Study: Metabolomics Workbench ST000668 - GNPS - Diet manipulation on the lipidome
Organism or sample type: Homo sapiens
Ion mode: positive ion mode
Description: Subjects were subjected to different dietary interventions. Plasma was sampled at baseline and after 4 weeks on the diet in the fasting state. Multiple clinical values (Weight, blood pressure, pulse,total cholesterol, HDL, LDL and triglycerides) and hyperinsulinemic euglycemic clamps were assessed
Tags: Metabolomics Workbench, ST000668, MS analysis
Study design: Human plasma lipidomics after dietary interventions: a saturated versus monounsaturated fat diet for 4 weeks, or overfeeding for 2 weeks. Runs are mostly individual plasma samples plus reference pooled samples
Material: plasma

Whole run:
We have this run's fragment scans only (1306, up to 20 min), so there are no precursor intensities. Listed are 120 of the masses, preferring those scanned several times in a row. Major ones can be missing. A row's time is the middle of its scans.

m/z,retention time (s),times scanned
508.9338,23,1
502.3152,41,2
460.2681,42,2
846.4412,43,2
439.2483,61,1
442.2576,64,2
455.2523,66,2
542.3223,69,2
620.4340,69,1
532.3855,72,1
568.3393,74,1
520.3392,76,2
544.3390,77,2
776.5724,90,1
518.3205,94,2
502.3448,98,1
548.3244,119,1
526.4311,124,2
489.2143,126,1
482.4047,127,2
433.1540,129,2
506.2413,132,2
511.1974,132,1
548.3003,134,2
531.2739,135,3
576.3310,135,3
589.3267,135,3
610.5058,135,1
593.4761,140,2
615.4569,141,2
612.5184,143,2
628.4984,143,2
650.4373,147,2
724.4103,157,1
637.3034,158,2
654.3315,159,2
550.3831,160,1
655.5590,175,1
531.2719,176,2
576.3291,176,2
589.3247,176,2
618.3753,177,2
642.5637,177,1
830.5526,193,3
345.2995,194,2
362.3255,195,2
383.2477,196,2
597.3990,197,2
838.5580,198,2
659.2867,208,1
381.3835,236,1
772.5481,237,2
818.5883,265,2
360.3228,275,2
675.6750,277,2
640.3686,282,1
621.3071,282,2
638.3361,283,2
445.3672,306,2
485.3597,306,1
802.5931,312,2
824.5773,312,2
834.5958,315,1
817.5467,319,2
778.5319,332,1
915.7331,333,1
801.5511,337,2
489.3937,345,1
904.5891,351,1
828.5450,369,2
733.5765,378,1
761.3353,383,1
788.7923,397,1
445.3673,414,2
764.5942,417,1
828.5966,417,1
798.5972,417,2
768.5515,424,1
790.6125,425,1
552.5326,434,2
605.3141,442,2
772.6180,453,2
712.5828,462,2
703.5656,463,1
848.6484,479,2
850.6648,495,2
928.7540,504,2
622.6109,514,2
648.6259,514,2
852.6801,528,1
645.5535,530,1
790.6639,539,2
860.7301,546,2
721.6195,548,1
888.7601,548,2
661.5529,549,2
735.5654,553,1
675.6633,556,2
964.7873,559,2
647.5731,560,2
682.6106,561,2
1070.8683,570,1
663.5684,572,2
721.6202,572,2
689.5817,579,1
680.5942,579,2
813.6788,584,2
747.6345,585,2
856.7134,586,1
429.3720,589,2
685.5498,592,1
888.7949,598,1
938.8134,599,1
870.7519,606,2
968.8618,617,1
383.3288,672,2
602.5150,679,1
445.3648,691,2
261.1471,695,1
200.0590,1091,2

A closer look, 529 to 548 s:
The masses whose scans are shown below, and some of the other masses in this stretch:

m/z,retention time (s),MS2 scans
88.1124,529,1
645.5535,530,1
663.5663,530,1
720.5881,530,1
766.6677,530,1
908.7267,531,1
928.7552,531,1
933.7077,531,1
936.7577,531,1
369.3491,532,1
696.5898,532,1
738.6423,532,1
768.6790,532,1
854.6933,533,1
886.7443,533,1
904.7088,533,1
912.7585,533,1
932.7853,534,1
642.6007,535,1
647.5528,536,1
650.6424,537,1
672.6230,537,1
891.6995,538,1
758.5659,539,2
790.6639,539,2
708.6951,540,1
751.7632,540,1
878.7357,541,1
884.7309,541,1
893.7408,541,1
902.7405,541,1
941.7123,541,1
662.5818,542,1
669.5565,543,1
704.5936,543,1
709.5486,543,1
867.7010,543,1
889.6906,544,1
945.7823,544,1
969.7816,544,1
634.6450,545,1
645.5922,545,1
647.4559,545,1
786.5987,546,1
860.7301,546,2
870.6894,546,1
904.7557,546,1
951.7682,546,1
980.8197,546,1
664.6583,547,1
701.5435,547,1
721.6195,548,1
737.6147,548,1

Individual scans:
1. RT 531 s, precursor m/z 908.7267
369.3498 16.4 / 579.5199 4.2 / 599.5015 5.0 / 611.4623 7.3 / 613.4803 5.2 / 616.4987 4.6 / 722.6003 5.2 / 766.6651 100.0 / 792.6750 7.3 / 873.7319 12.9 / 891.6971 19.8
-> Ion formula C55H99NNaO7+; adduct and structure open. Another ion of the same compound would help confirm this.
Annotated peaks:
- 891.6971 = C55H96NaO7+ (loss of NH3)

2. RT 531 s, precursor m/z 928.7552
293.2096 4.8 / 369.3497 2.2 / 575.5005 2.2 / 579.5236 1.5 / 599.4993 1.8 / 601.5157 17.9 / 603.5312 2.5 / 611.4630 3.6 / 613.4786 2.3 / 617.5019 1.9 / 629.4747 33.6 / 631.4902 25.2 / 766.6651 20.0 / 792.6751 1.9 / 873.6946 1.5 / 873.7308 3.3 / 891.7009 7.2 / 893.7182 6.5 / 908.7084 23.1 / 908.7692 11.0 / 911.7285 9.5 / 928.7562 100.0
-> Ion formula C55H103NNaO8+; adduct and structure open. Another ion of the same compound would help confirm this.
Annotated peaks:
- 611.4630 = C37H64NaO5+
- 613.4786 = C37H66NaO5+
- 629.4747 = C37H66NaO6+
- 766.6651 = C48H89NNaO4+
- 911.7285 = C55H100NaO8+ (loss of NH3)
- 928.7562 = precursor

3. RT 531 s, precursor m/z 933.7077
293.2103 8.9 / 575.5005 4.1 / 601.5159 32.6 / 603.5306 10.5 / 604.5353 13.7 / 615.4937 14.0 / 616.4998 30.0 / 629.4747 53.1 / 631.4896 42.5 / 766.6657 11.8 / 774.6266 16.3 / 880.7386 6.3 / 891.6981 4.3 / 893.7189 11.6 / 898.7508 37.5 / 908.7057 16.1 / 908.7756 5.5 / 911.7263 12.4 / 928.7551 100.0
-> Ion formula C57H98NaO8+; adduct and structure open. Class: Glycerolipids. Another ion of the same compound would help confirm this.
Annotated peaks:
- 293.2103 = C18H29O3+
- 891.6981 = C55H96NaO7+ (loss of C2H2O)

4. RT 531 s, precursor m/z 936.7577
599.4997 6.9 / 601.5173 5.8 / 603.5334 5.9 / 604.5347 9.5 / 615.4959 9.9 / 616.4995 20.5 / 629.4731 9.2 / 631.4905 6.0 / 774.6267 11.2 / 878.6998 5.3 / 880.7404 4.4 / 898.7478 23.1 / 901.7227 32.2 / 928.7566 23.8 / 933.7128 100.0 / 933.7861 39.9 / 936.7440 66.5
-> Tentative composition C59H102NO7+. This scan alone may not settle the call. Some main peaks are unassigned, so the spectrum may be mixed.

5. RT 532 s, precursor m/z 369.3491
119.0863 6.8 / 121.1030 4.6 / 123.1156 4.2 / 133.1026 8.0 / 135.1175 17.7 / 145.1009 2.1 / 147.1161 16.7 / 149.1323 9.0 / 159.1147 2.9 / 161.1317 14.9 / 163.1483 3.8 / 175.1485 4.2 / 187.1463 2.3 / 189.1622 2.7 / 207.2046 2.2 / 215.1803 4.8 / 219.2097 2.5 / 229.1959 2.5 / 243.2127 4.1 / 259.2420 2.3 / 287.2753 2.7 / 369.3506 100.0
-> Ion formula C27H45+; adduct and structure open. Possibly formed in the source.
Annotated peaks:
- 119.0863 = C9H11+
- 123.1156 = C9H15+
- 135.1175 = C10H15+
- 145.1009 = C11H13+
- 147.1161 = C11H15+
- 149.1323 = C11H17+
- 161.1317 = C12H17+
- 163.1483 = C12H19+
- 175.1485 = C13H19+
- 189.1622 = C14H21+
- 215.1803 = C16H23+
- 219.2097 = C16H27+
- 229.1959 = C17H25+
- 259.2420 = C19H31+
- 369.3506 = precursor

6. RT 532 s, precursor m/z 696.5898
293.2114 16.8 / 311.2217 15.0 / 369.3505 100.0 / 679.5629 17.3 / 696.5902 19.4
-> Ion C45H78NO4+, likely [M+NH4]+ of C45H74O4; structure open. Class: Steroids and steroid derivatives.
Annotated peaks:
- 293.2114 = C18H29O3+
- 311.2217 = C18H31O4+
- 369.3505 = C27H45+
- 679.5629 = C45H75O4+ (loss of NH3)
- 696.5902 = precursor

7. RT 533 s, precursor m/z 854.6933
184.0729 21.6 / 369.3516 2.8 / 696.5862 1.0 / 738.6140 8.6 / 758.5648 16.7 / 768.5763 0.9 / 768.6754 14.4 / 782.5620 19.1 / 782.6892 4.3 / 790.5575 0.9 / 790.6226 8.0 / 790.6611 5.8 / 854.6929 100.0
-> ether phosphatidylcholine; PC O-42:3; C50H96NO7P; [M+H]+.
Annotated peaks:
- 184.0729 = C5H15NO4P+
- 369.3516 = C27H45+
- 696.5862 = C38H83NO7P+
- 738.6140 = C44H85NO5P+
- 790.6226 = C48H87O6P+•
- 790.6611 = C49H91O5P+•
- 854.6929 = precursor

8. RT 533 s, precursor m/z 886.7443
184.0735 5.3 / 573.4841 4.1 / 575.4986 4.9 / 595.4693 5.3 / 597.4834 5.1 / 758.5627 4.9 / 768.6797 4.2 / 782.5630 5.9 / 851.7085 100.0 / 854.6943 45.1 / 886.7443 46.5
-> Tentative composition C55H100NO7+.
Annotated peaks:
- 573.4841 = C37H65O4+
- 575.4986 = C37H67O4+
- 597.4834 = C39H65O4+
- 851.7085 = C55H95O6+ (loss of H2O + NH3)
- 854.6943 = C54H94O7+•
- 886.7443 = precursor

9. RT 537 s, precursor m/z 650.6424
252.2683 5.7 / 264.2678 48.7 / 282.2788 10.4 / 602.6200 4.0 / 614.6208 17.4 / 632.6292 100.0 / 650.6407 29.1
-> Lipid: Cer 18:1;O2/24:0 (C42H83NO3, [M+H]+).
Annotated peaks:
- 252.2683 = C17H34N+
- 264.2678 = C18H34N+
- 282.2788 = C18H36NO+
- 602.6200 = C41H80NO+ (loss of CH4O2)
- 614.6208 = C42H80NO+ (loss of 2 H2O)
- 632.6292 = C42H82NO2+ (loss of H2O)
- 650.6407 = precursor

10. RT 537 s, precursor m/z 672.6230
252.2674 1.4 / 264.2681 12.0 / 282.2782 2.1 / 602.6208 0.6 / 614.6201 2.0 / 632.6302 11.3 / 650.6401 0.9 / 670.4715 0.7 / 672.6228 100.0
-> Appears at about the same time as scan 9, and together they fit one molecule, C42H83NO3, as [M+H]+ there and [M+Na]+ here. That would make the ion C42H83NNaO3+.
Annotated peaks:
- 252.2674 = C17H34N+
- 264.2681 = C18H34N+
- 282.2782 = C18H36NO+
- 672.6228 = precursor

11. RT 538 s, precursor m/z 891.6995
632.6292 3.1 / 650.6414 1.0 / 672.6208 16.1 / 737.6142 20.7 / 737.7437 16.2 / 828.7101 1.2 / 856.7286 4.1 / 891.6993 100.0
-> Ion formula C55H96NaO7+; adduct and structure open. Another ion of the same compound would help confirm this.

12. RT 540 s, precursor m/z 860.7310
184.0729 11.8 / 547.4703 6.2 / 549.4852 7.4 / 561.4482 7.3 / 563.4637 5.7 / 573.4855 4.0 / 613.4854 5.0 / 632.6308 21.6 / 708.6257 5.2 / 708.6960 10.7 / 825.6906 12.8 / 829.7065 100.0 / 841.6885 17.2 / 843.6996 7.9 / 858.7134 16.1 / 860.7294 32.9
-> Ion formula C53H98NO7+; adduct and structure open. This scan alone may not settle the call. Some main peaks are unassigned, so the spectrum may be mixed.

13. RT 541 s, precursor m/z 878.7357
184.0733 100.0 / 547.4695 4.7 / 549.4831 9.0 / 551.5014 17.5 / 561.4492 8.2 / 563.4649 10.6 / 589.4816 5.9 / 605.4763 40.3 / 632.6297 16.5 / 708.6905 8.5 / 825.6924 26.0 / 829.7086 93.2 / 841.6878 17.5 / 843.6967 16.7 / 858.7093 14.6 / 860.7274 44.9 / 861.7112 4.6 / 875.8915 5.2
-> Neutral losses: H2O to 860.7274, H2O + NH3 to 843.6967. No confident formula. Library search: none.

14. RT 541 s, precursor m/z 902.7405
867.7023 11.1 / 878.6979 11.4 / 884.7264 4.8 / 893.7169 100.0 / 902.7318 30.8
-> Tentative composition C55H100NO8+. This scan alone may not settle the call. Some main peaks are unassigned, so the spectrum may be mixed.

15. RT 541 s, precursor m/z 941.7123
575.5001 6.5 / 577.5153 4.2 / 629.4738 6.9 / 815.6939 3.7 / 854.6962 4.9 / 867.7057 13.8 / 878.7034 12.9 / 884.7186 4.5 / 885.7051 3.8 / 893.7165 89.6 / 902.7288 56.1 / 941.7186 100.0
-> Tentative composition C59H98NaO7+. Another ion of the same compound would help confirm this.

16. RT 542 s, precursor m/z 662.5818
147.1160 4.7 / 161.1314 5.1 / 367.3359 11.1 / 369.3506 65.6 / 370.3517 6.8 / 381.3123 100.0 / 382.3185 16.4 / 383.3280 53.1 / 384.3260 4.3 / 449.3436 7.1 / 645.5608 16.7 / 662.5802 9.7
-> Fragments are those of a cholesteryl ester. Mass fits CE 18:4, C45H72O2, as [M+NH4]+. Double-bond position and branching are not determined.
Annotated peaks:
- 147.1160 = C11H15+
- 161.1314 = C12H17+
- 367.3359 = C27H43+
- 369.3506 = C27H45+
- 381.3123 = C27H41O+
- 383.3280 = C27H43O+
- 449.3436 = C31H45O2+
- 645.5608 = C45H73O2+ (loss of NH3)
- 662.5802 = precursor

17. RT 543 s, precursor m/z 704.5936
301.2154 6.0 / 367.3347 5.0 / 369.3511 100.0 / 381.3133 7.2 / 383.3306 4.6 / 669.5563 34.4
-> [M+NH4]+ of CE 20:5;O, C47H74O3.
Annotated peaks:
- 301.2154 = C20H29O2+
- 367.3347 = C27H43+
- 369.3511 = C27H45+
- 381.3133 = C27H41O+
- 383.3306 = C27H43O+
- 669.5563 = C47H73O2+ (loss of H2O + NH3)

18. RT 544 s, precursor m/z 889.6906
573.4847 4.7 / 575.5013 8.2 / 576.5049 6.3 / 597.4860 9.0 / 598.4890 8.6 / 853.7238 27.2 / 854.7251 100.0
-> Tentative composition C55H94NaO7+. Another ion of the same compound would help confirm this. Some main peaks are unassigned, so the spectrum may be mixed.

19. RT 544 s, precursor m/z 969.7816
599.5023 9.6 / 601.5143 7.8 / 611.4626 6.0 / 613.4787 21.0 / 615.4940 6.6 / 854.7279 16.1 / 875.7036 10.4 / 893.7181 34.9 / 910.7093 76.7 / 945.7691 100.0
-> Tentative composition C59H105N2O8+. Another ion of the same compound would help confirm this.
Annotated peaks:
- 599.5023 = C39H67O4+
- 875.7036 = C52H95N2O8+ (loss of C7H10)
- 893.7181 = C57H97O7+ (loss of C2H8N2O)
- 910.7093 = C56H96NO8+ (loss of C3H9N)

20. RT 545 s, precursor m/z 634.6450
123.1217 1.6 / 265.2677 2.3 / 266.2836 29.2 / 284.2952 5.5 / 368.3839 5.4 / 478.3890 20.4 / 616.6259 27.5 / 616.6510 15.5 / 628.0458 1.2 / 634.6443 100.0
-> Tentative composition C42H84NO2+.

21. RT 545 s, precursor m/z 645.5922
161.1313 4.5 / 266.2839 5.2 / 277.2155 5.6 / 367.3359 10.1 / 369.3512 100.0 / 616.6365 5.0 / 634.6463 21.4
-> Ranked ion formulas (unconfirmed): C46H77O+ 0.27. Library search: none.

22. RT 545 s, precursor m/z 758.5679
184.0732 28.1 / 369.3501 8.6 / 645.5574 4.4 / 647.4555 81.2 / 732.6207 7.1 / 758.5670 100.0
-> Ion formula C42H81NO8P+; adduct and structure open.

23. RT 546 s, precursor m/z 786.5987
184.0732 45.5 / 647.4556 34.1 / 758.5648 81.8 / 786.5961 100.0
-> Level 3: PC 36:2 | C44H84NO8P | [M+H]+. Sum composition; the individual chains are not resolved.
Annotated peaks:
- 184.0732 = C5H15NO4P+
- 758.5648 = C42H81NO8P+ (loss of C2H4)
- 786.5961 = precursor

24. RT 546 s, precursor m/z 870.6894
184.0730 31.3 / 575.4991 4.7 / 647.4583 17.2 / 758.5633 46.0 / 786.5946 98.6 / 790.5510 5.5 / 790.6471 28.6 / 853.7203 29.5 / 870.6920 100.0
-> Tentative composition C50H97NO8P+. Class: Glycerophospholipids.
Annotated peaks:
- 184.0730 = C5H15NO4P+
- 575.4991 = C37H67O4+
- 758.5633 = C42H81NO8P+
- 786.5946 = C44H85NO8P+ (loss of C6H12)
- 790.6471 = C48H89NO5P+
- 870.6920 = precursor

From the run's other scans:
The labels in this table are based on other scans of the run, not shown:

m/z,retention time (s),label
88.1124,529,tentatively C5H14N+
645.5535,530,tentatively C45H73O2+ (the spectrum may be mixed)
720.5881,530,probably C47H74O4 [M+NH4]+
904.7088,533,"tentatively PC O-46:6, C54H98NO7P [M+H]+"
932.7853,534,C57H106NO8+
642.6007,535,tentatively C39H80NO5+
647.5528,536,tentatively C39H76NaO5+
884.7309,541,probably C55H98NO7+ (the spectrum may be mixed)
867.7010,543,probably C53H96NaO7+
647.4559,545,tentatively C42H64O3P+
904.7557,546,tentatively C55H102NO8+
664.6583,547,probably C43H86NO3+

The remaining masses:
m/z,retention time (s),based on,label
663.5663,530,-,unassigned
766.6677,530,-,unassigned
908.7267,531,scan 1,probably C55H99NNaO7+
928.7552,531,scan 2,probably C55H103NNaO8+
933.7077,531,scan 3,probably C57H98NaO8+
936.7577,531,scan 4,tentatively C59H102NO7+ (the spectrum may be mixed)
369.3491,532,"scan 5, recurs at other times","C27H45+ (perhaps background, or a peak's tail)"
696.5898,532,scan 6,probably C45H74O4 [M+NH4]+
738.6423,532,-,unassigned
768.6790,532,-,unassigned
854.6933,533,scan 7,"PC O-42:3, C50H96NO7P [M+H]+"
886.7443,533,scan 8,tentatively C55H100NO7+
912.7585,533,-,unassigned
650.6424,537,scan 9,"Cer 18:1;O2/24:0, C42H83NO3 [M+H]+"
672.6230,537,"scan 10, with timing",probably [M+Na]+ of the molecule that gives 650.6424 (Cer 18:1;O2/24:0)
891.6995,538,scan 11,probably C55H96NaO7+
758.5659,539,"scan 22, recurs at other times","probably C42H81NO8P+ (perhaps background, or a peak's tail)"
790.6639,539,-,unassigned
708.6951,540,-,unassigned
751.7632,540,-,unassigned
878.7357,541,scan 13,unassigned
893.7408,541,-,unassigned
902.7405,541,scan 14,tentatively C55H100NO8+ (the spectrum may be mixed)
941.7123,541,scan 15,tentatively C59H98NaO7+
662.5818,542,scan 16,"CE 18:4, C45H72O2 [M+NH4]+"
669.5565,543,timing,probably [M+H-H2O]+ of the molecule that gives 704.5936 (CE 20:5;O)
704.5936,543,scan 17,"CE 20:5;O, C47H74O3 [M+NH4]+"
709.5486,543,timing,probably [M+Na]+ of the molecule that gives 704.5936 (CE 20:5;O)
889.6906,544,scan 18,tentatively C55H94NaO7+ (the spectrum may be mixed)
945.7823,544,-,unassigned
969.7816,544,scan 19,tentatively C59H105N2O8+
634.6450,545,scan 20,tentatively C42H84NO2+
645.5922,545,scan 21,unassigned
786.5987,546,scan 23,"PC 36:2, C44H84NO8P [M+H]+"
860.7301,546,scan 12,probably C53H98NO7+ (the spectrum may be mixed)
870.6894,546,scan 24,tentatively C50H97NO8P+
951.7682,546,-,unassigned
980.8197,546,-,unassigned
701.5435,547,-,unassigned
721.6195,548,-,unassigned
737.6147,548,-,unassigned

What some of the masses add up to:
- At 537 s, 2 masses probably come from one molecule, Cer 18:1;O2/24:0 (C42H83NO3): 650.6424 [M+H]+ and 672.6230 [M+Na]+.
- At 543 s, 3 masses probably come from one molecule, CE 20:5;O (C47H74O3): 704.5936 [M+NH4]+, 709.5486 [M+Na]+ and 669.5565 [M+H-H2O]+.